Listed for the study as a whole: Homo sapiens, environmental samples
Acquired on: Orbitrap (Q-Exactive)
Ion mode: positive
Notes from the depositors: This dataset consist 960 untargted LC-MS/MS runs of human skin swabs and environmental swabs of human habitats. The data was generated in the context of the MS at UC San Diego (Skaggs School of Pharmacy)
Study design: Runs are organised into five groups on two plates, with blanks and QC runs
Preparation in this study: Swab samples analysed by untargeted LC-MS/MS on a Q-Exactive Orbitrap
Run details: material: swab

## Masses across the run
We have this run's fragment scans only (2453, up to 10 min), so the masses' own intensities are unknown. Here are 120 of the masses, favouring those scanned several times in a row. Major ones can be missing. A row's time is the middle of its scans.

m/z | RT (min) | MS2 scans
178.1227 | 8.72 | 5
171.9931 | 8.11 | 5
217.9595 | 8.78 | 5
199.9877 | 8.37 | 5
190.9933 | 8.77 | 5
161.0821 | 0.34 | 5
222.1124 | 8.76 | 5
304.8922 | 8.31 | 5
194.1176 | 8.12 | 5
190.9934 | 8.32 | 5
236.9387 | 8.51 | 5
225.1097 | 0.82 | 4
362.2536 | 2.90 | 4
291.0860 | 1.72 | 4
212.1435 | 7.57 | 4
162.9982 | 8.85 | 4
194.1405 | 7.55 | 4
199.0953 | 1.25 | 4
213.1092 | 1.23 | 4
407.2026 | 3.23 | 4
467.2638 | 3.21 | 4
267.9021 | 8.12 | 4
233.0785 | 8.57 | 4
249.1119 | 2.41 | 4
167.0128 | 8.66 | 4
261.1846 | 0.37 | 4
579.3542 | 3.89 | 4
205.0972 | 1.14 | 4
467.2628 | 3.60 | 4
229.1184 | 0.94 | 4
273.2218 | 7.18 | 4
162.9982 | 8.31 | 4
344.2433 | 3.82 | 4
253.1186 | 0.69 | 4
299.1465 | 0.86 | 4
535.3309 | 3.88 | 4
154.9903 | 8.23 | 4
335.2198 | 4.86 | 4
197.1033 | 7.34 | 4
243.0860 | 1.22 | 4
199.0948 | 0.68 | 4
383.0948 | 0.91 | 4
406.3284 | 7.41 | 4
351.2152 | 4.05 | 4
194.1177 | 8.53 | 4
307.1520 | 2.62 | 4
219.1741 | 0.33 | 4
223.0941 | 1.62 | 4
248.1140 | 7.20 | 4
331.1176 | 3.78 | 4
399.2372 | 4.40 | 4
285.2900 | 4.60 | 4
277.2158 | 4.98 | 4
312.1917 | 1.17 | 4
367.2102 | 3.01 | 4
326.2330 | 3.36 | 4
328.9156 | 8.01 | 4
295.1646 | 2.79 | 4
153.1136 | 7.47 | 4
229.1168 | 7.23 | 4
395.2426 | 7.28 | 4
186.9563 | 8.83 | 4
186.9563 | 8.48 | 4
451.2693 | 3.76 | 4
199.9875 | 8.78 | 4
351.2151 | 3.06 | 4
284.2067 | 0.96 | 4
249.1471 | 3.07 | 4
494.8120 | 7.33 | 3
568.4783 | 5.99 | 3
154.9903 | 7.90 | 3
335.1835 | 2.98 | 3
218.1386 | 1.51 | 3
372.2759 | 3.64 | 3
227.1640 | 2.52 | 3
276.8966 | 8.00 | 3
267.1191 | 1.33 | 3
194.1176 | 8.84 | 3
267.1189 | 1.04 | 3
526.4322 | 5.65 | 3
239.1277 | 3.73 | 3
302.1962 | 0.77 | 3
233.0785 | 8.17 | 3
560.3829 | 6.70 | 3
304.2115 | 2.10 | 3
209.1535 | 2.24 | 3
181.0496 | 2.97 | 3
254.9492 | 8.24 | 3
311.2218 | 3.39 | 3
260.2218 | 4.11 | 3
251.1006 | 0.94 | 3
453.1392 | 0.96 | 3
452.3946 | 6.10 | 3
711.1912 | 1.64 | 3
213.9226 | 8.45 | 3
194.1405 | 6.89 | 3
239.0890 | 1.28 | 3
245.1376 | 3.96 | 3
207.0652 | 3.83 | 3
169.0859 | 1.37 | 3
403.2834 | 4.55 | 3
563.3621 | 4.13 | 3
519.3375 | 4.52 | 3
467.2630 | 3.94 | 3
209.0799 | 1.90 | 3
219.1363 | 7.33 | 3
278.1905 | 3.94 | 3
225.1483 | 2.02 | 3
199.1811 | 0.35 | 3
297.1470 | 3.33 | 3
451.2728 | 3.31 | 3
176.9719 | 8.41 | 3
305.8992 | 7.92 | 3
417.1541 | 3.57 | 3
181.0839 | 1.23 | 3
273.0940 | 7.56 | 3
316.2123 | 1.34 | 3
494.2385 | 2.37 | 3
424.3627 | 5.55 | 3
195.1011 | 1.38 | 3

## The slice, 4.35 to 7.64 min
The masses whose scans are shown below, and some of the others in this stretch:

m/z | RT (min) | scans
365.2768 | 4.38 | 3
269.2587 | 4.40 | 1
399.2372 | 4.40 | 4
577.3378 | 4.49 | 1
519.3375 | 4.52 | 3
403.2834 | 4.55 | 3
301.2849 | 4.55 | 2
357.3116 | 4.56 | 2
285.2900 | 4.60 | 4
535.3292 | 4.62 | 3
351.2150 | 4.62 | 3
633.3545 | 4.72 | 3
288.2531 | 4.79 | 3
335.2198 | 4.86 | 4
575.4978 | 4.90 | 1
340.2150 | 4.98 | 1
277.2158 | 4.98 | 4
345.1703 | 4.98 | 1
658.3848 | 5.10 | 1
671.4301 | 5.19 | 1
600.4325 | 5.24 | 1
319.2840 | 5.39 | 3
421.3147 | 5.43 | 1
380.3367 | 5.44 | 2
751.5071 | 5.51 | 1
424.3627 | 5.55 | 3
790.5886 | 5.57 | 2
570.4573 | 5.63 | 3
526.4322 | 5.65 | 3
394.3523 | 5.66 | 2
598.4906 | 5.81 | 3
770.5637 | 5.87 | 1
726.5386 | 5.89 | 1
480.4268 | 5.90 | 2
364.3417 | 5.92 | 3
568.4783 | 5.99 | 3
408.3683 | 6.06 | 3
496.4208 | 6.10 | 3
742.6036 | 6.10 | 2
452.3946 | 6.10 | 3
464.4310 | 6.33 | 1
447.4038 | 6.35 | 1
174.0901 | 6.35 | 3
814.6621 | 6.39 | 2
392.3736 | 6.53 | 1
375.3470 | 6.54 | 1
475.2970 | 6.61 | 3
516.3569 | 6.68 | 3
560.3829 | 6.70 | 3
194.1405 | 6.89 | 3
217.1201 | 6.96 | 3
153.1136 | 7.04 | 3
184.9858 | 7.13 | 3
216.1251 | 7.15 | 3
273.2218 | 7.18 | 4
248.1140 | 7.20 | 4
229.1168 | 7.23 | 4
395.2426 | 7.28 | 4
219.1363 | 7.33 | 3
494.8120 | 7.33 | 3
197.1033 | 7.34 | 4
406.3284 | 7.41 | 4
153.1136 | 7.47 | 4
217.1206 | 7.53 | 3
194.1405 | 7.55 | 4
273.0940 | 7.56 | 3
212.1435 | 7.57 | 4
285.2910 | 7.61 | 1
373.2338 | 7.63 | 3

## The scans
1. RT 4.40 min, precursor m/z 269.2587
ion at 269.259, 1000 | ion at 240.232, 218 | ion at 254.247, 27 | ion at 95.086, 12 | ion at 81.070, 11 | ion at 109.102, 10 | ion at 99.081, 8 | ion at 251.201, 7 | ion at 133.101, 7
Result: Best ion formula, uncertain: C16H33N2O+.
Peak formulas, by exact mass: 81.070 C6H9+ | 95.086 C7H11+ | 109.102 C8H13+ | 240.232 C15H30NO+ loss of CH3N | 269.259 C16H33N2O+ precursor

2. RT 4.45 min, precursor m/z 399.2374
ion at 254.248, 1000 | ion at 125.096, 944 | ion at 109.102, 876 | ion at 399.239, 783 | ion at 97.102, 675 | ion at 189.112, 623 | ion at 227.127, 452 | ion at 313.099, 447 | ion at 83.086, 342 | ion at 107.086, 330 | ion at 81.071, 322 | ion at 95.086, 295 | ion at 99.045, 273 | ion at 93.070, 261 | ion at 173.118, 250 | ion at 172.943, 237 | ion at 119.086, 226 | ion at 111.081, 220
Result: Best ion formula, uncertain: C21H35O7+. A better scan would help confirm this.
Peak formulas, by exact mass: 81.071 C6H9+ | 83.086 C6H11+ | 93.070 C7H9+ | 95.086 C7H11+ | 97.102 C7H13+ | 99.045 C5H7O2+ | 107.086 C8H11+ | 109.102 C8H13+ | 111.081 C7H11O+ | 119.086 C9H11+ | 125.096 C8H13O+ | 173.118 C9H17O3+ | 189.112 C9H17O4+ | 227.127 C12H19O4+ | 399.239 C21H35O7+ precursor

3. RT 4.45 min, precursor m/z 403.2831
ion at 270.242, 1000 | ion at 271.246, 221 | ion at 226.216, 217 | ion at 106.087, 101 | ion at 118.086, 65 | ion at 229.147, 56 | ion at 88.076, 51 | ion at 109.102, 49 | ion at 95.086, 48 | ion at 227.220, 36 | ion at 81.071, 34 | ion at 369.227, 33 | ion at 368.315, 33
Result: Small ions: 118.086 C5H12NO2+, 106.087 C4H12NO2+, 88.076 C4H10NO+.

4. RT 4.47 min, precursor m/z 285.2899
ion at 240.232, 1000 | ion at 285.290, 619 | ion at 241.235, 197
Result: [M+H]+ of C17H36N2O; probably N-[3-(Dimethylamino)propyl]dodecanamide, CCCCCCCCCCCC(=O)NCCCN(C)C or a near isomer. Likely class: Fatty Acyls.
Peak formulas, by exact mass: 240.232 C15H30NO+ loss of C2H7N | 285.290 C17H37N2O+ precursor

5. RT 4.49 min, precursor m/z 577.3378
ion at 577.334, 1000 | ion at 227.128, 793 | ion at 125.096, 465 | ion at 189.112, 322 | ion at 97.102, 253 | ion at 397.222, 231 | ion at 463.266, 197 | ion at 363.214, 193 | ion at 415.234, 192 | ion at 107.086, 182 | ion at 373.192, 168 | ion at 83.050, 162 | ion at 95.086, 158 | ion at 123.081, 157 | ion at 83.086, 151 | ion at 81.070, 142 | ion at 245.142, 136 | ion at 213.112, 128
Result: Small ions: 125.096 C8H13O+, 123.081 C8H11O+, 107.086 C8H11+, 97.102 C7H13+, 95.086 C7H11+, 83.086 C6H11+, 83.050 C5H7O+, 81.070 C6H9+.

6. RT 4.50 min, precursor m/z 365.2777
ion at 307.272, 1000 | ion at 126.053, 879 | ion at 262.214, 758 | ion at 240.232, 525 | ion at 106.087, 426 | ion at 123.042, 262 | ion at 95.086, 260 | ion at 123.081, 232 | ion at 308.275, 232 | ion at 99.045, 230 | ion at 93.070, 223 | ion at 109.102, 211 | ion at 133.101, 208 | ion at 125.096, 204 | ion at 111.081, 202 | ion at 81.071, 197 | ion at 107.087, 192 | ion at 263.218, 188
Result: Small ions: 133.101 C10H13+, 125.096 C8H13O+, 123.081 C8H11O+, 111.081 C7H11O+, 109.102 C8H13+, 106.087 C4H12NO2+, 99.045 C5H7O2+, 95.086 C7H11+, 93.070 C7H9+, 81.071 C6H9+.

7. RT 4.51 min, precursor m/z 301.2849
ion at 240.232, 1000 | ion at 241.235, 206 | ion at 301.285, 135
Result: [M+H]+ of C17H36N2O2; probably lauramidopropyl dimethylamine oxide, CCCCCCCCCCCC(=O)NCCC[N+](C)(C)[O-] or a near isomer. Likely class: Fatty Acyls.
Peak formulas, by exact mass: 240.232 C15H30NO+ loss of C2H7NO | 301.285 C17H37N2O2+ precursor

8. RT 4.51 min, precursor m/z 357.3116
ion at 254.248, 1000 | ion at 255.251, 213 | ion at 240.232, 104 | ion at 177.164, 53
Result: Ion C20H41N2O3+, likely [M+H]+ of C20H40N2O3; structure open. Likely class: Carboxylic acids and derivatives.
Peak formulas, by exact mass: 177.164 C13H21+ | 240.232 C15H30NO+ | 254.248 C16H32NO+

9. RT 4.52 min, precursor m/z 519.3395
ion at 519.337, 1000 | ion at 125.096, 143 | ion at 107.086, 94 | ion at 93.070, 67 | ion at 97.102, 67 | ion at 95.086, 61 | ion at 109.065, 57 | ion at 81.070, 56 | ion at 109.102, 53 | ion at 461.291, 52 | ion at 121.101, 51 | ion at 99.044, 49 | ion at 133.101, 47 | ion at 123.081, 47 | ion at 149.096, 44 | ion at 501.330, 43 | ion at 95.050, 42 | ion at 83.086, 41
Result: Neutral losses: H2O to 501.330. Small ions: 149.096 C10H13O+, 133.101 C10H13+, 125.096 C8H13O+, 123.081 C8H11O+, 121.101 C9H13+, 109.102 C8H13+, 109.065 C7H9O+, 107.086 C8H11+, 99.044 C5H7O2+, 97.102 C7H13+, 95.086 C7H11+, 95.050 C6H7O+, 93.070 C7H9+, 83.086 C6H11+, 81.070 C6H9+.

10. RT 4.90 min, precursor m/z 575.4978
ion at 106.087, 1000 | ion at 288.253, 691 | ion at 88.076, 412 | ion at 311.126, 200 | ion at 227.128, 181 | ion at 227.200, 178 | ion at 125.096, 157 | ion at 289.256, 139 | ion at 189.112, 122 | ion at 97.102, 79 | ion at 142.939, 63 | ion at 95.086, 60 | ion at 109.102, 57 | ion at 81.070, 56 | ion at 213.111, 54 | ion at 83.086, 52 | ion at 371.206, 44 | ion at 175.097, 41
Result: The ion is C32H67N2O6+. Likely class: Fatty Acyls.
Peak formulas, by exact mass: 81.070 C6H9+ | 83.086 C6H11+ | 88.076 C4H10NO+ | 95.086 C7H11+ | 97.102 C7H13+ | 106.087 C4H12NO2+ | 109.102 C8H13+ | 125.096 C8H13O+ | 175.097 C8H15O4+ | 189.112 C9H17O4+ | 213.111 C11H17O4+ | 227.128 C12H19O4+ | 227.200 C14H27O2+ | 288.253 C16H34NO3+

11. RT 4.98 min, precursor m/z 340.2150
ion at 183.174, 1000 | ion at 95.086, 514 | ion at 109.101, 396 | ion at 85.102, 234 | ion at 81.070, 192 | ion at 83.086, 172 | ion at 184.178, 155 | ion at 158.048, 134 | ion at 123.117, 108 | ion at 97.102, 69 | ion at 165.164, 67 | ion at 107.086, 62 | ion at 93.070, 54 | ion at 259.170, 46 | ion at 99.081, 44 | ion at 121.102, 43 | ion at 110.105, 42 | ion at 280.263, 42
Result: Ion C15H34NO5S+, likely [M+NH4]+ of C15H30O5S; structure open. This ion alone may not settle the call.
Peak formulas, by exact mass: 81.070 C6H9+ | 83.086 C6H11+ | 85.102 C6H13+ | 93.070 C7H9+ | 95.086 C7H11+ | 97.102 C7H13+ | 99.081 C6H11O+ | 107.086 C8H11+ | 109.101 C8H13+ | 121.102 C9H13+ | 123.117 C9H15+ | 165.164 C12H21+ | 183.174 C12H23O+

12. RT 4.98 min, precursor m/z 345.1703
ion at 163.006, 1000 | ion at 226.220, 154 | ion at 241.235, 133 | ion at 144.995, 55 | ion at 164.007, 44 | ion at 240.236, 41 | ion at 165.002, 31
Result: Appears at about the same time as scan 11, and together they fit one molecule, C15H30O5S, as [M+NH4]+ there and [M+Na]+ here. So this ion is probably C15H30NaO5S+.
Structure candidates for C15H30O5S [M+Na]+, most likely first: 1-dodecanoyloxypropane-1-sulfonic acid, CCCCCCCCCCCC(=O)OC(CC)S(=O)(=O)O 6% | 2-hydroxypropylsulfonyl dodecanoate, CCCCCCCCCCCC(=O)OS(=O)(=O)CC(C)O 4% | none of these 90%
Peak formulas, by exact mass: 144.995 C5H5O3S+ | 163.006 C5H7O4S+

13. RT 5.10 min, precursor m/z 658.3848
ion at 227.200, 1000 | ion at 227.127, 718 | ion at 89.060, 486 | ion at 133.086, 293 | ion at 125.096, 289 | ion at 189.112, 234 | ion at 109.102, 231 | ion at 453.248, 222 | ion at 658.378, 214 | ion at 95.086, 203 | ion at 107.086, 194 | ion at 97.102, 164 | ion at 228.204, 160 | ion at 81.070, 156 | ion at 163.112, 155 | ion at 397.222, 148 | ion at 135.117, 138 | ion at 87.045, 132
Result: Small ions: 163.112 C11H15O+, 135.117 C10H15+, 133.086 C6H13O3+, 125.096 C8H13O+, 109.102 C8H13+, 107.086 C8H11+, 97.102 C7H13+, 95.086 C7H11+, 89.060 C4H9O2+, 87.045 C4H7O2+, 81.070 C6H9+. Commonly read as 133.086 (polyethylene glycol unit), 89.060 (polyethylene glycol unit), though other structures fit.

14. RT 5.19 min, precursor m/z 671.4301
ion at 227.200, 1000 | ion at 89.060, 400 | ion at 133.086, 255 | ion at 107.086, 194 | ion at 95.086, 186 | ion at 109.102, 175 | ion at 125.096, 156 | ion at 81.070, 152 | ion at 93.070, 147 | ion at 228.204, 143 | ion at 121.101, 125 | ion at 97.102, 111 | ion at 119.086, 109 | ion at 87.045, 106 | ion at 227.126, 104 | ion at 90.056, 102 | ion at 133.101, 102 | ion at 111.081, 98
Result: Small ions: 133.101 C10H13+, 133.086 C6H13O3+, 125.096 C8H13O+, 121.101 C9H13+, 119.086 C9H11+, 111.081 C7H11O+, 109.102 C8H13+, 107.086 C8H11+, 97.102 C7H13+, 95.086 C7H11+, 93.070 C7H9+, 90.056 C3H8NO2+, 89.060 C4H9O2+, 87.045 C4H7O2+, 81.070 C6H9+. Commonly read as 133.086 (polyethylene glycol unit), 89.060 (polyethylene glycol unit), though other structures fit.

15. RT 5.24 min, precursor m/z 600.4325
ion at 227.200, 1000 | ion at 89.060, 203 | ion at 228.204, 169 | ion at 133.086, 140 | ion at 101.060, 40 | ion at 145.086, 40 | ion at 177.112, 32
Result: Ion C29H62NO11+, likely [M+NH4]+ of C29H58O11; structure open.
Structure candidates for C29H58O11 [M+NH4]+, most likely first: CCCCCCCCCCCC(=O)OCCOCCOCCOCCOCC(O)COCCOCCOCCO (in silico) 5% | CCCCCCCCCCCC(=O)OCCOCC(O)COCCOCCOCCOCCOCCOCCO (in silico) 4% | CCCCCCCCCCCC(=O)OCCOCCOCCOCCOCCOCCOCCOCC(O)CO (in silico) 3% | CCCCCCCCCCCC(=O)OCCOCCOCCOCC(O)COCCOCCOCCOCCO (in silico) 3% | none of these 85%
Peak formulas, by exact mass: 89.060 C4H9O2+ | 101.060 C5H9O2+ | 133.086 C6H13O3+ | 227.200 C14H27O2+

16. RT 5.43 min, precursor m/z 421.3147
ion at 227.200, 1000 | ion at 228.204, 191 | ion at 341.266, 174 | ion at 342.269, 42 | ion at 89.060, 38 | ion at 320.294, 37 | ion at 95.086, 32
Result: Ion C22H45O7+, likely [M+H]+ of C22H44O7; structure open. Likely class: Fatty Acyls.
Structure candidates for C22H44O7 [M+H]+, most likely first: CCCCCCCCCCCC(=O)OCCOCCOCCOCCOCCO 50% | none of these 50%
Peak formulas, by exact mass: 227.200 C14H27O2+

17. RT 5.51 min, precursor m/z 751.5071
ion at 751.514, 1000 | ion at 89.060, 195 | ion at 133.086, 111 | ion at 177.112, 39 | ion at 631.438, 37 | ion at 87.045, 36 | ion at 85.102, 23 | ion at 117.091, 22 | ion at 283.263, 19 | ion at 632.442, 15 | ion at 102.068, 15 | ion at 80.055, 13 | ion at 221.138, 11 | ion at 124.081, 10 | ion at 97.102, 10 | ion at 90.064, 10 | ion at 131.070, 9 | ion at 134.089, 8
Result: Small ions: 133.086 C6H13O3+, 117.091 C6H13O2+, 89.060 C4H9O2+, 87.045 C4H7O2+, 85.102 C6H13+. Commonly read as 133.086 (polyethylene glycol unit), 89.060 (polyethylene glycol unit), though other structures fit.

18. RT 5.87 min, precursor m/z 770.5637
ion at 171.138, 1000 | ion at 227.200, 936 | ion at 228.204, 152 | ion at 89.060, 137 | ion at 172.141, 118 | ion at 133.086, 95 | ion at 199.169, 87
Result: Ion C39H80NO13+, likely [M+NH4]+ of C39H76O13; structure open.
Structure candidates for C39H76O13 [M+NH4]+, most likely first: CCCCCCCCCCCC(=O)OCCOCCOCCOCCOCCOCCOCCOCCOCCOCCOC(=O)CCCCCC 14% | CCCCCCCCCCC(=O)OCCOCCOCCOCCOCCOCCOCCOCCOCCOCCOC(=O)CCCCCCC (in silico) 6% | none of these 80%
Peak formulas, by exact mass: 89.060 C4H9O2+ | 133.086 C6H13O3+ | 171.138 C10H19O2+ | 199.169 C12H23O2+ | 227.200 C14H27O2+

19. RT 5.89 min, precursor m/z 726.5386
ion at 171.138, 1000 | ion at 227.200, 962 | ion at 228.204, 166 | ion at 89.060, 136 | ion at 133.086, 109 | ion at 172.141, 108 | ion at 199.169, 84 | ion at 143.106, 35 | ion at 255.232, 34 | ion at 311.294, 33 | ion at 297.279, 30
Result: Best ion formula, uncertain: C37H76NO12+. A better scan would help confirm this.
Peak formulas, by exact mass: 89.060 C4H9O2+ | 133.086 C6H13O3+ | 171.138 C10H19O2+ | 199.169 C12H23O2+ | 227.200 C14H27O2+

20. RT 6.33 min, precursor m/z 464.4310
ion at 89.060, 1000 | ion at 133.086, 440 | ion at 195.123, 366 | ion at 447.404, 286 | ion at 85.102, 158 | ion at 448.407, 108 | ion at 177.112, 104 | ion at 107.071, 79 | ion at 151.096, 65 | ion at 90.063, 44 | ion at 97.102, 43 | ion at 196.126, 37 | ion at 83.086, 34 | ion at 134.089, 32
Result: Tentatively 2-[2-[2-(2-octadecoxyethoxy)ethoxy]ethoxy]ethanol, CCCCCCCCCCCCCCCCCCOCCOCCOCCOCCO or a related isomer (C26H54O5, [M+NH4]+). Likely class: Organooxygen compounds.
Peak formulas, by exact mass: 85.102 C6H13+ | 97.102 C7H13+ | 107.071 C4H11O3+ | 151.096 C6H15O4+ | 195.123 C8H19O5+ | 447.404 C26H55O5+ loss of NH3

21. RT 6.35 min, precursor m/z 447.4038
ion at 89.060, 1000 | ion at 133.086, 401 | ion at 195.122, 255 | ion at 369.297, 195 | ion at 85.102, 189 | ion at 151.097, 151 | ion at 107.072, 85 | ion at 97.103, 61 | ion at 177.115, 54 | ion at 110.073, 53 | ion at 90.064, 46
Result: Appears at about the same time as scan 20, and the two masses fit one molecule, C26H54O5, as [M+NH4]+ there and [M+H]+ here. The ion is then C26H55O5+.
Structure candidates for C26H54O5 [M+H]+, most likely first: 2-[2-[2-(2-octadecoxyethoxy)ethoxy]ethoxy]ethanol, CCCCCCCCCCCCCCCCCCOCCOCCOCCOCCO 49% | none of these 51%
Peak formulas, by exact mass: 85.102 C6H13+ | 151.097 C6H15O4+ | 195.122 C8H19O5+

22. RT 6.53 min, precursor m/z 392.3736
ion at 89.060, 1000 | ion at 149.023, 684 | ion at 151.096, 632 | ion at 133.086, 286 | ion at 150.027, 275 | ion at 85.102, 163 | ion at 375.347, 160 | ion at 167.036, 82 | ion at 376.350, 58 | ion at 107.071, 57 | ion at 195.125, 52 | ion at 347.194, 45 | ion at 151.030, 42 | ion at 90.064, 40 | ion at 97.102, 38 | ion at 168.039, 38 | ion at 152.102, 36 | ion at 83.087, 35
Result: Ion C22H50NO4+, likely [M+NH4]+ of C22H46O4; structure open.
Structure candidates for C22H46O4 [M+NH4]+, most likely first: 2-[2-(2-hexadecoxyethoxy)ethoxy]ethanol, CCCCCCCCCCCCCCCCOCCOCCOCCO 52% | 2-[2-[2-(2-hexyldecoxy)ethoxy]ethoxy]ethanol, CCCCCCCCC(CCCCCC)COCCOCCOCCO 4% | CC(C)CCCCCCCCCCCCCOCCOCCOCCO (in silico) 3% | none of these 41%
Peak formulas, by exact mass: 85.102 C6H13+ | 107.071 C4H11O3+ | 151.096 C6H15O4+ | 375.347 C22H47O4+ loss of NH3

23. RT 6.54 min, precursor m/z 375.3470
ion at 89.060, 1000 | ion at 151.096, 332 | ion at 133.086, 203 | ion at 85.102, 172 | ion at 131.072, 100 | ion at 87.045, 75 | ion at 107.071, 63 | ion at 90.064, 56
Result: Comes out with scan 22, and the two masses fit one molecule, C22H46O4, as [M+NH4]+ there and [M+H]+ here. Tentatively 2-[2-(2-hexadecoxyethoxy)ethoxy]ethanol, CCCCCCCCCCCCCCCCOCCOCCOCCO or a related isomer (C22H46O4, [M+H]+). Likely class: Organooxygen compounds.
Peak formulas, by exact mass: 85.102 C6H13+ | 151.096 C6H15O4+

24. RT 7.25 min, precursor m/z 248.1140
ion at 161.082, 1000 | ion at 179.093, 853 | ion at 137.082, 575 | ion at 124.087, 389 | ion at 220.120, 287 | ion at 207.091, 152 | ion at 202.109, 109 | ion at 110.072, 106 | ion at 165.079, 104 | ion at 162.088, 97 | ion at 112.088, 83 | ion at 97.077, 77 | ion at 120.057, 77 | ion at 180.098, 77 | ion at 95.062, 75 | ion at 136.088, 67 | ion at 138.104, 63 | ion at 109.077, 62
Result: Best formula C11H13N5O2 as [M+H]+; not identified further.
Peak formulas, by exact mass: 110.072 C5H8N3+ | 124.087 C6H10N3+ | 137.082 C6H9N4+ | 161.082 C8H9N4+ loss of C3H5NO2 | 165.079 C9H11NO2+• | 179.093 C8H11N4O+ loss of C3H3NO | 202.109 C10H12N5+ loss of CH2O2 | 220.120 C10H14N5O+ loss of CO

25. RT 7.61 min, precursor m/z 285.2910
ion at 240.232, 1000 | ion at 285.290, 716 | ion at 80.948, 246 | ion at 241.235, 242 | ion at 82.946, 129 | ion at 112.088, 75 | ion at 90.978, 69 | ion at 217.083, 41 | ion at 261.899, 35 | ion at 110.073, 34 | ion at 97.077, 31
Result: Tentatively N-[3-(Dimethylamino)propyl]dodecanamide, CCCCCCCCCCCC(=O)NCCCN(C)C or a related isomer (C17H36N2O, [M+H]+).
Peak formulas, by exact mass: 240.232 C15H30NO+ loss of C2H7N | 285.290 C17H37N2O+ precursor

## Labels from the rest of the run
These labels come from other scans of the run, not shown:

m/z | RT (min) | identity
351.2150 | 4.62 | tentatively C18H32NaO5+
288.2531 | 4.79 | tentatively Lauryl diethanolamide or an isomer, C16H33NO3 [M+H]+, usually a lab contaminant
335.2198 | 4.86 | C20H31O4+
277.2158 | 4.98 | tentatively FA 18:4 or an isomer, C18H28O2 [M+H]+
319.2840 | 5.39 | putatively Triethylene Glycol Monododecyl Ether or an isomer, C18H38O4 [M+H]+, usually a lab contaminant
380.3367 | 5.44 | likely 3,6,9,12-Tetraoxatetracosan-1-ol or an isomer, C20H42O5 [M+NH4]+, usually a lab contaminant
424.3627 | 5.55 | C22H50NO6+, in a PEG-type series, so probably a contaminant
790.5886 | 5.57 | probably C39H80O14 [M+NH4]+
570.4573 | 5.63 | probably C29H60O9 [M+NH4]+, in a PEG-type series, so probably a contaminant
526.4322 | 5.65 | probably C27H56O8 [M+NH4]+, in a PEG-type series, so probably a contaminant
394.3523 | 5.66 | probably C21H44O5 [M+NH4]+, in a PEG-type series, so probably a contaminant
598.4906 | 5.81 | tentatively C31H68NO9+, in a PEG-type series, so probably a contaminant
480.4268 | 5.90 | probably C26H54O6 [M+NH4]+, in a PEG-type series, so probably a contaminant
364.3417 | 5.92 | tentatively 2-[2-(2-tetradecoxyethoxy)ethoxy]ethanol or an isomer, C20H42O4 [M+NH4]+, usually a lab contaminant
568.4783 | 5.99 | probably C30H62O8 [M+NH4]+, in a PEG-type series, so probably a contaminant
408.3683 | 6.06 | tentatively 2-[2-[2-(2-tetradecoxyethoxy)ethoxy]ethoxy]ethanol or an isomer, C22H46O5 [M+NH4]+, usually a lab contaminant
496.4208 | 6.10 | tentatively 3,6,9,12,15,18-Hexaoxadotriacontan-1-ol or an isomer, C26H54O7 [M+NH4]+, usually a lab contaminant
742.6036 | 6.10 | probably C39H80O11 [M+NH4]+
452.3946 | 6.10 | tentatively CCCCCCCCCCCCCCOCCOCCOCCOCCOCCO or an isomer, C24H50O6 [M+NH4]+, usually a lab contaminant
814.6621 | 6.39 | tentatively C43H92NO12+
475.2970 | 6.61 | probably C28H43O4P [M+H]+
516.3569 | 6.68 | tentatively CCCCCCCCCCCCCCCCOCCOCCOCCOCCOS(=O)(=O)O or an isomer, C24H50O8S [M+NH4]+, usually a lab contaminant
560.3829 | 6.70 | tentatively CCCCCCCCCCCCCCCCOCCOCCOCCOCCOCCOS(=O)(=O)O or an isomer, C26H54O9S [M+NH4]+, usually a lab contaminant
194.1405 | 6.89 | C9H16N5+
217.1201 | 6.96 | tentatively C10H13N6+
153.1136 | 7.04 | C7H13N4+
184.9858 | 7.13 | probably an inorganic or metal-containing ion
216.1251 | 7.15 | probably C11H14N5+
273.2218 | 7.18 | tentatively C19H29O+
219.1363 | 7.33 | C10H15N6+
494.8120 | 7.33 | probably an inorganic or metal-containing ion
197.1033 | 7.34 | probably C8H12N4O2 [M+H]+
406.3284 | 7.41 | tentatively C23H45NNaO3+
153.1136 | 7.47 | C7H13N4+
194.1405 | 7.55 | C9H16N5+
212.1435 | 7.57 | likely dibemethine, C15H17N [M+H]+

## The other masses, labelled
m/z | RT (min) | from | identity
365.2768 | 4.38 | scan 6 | unlabelled
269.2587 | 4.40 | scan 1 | tentatively C16H33N2O+
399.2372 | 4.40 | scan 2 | tentatively C21H35O7+
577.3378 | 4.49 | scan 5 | unlabelled
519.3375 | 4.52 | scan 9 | unlabelled
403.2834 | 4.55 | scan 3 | unlabelled
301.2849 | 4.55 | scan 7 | likely lauramidopropyl dimethylamine oxide or an isomer, C17H36N2O2 [M+H]+, usually a lab contaminant
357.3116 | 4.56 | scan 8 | probably C20H40N2O3 [M+H]+
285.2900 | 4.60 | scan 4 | likely N-[3-(Dimethylamino)propyl]dodecanamide or an isomer, C17H36N2O [M+H]+, usually a lab contaminant
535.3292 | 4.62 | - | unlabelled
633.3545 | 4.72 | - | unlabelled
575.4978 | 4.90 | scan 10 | C32H67N2O6+
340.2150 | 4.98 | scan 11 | probably C15H30O5S [M+NH4]+
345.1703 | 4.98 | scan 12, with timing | probably [M+Na]+ of the molecule that gives 340.2150 (C15H30O5S)
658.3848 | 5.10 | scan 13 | unlabelled
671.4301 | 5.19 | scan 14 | unlabelled
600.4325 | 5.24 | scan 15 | probably C29H58O11 [M+NH4]+
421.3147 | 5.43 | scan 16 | probably C22H44O7 [M+H]+
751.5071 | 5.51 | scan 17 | unlabelled
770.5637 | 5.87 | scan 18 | probably C39H76O13 [M+NH4]+
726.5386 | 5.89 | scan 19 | tentatively C37H76NO12+
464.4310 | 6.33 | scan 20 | tentatively 2-[2-[2-(2-octadecoxyethoxy)ethoxy]ethoxy]ethanol or an isomer, C26H54O5 [M+NH4]+, usually a lab contaminant
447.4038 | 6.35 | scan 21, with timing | probably [M+H]+ of the molecule that gives 464.4310 (C26H54O5), usually a lab contaminant
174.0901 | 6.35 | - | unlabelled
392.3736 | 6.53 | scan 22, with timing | probably [M+NH4]+ of the molecule that gives 375.3470 (tentatively 2-[2-(2-hexadecoxyethoxy)ethoxy]ethanol or an isomer), usually a lab contaminant
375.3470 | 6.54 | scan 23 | tentatively 2-[2-(2-hexadecoxyethoxy)ethoxy]ethanol or an isomer, C22H46O4 [M+H]+, usually a lab contaminant
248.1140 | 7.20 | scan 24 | probably C11H13N5O2 [M+H]+
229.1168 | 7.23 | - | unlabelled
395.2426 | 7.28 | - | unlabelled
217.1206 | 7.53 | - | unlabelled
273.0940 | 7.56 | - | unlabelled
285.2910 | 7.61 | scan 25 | tentatively N-[3-(Dimethylamino)propyl]dodecanamide or an isomer, C17H36N2O [M+H]+, usually a lab contaminant
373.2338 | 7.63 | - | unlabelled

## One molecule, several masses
- At 4.98 min, 2 masses probably come from one molecule, C15H30O5S: 340.2150 [M+NH4]+ and 345.1703 [M+Na]+.
- At 6.33 min, 2 masses probably come from one molecule, tentatively 2-[2-[2-(2-octadecoxyethoxy)ethoxy]ethoxy]ethanol or an isomer (C26H54O5), usually a lab contaminant: 464.4310 [M+NH4]+ and 447.4038 [M+H]+.
- At 6.54 min, 2 masses probably come from one molecule, tentatively 2-[2-(2-hexadecoxyethoxy)ethoxy]ethanol or an isomer (C22H46O4), usually a lab contaminant: 375.3470 [M+H]+ and 392.3736 [M+NH4]+.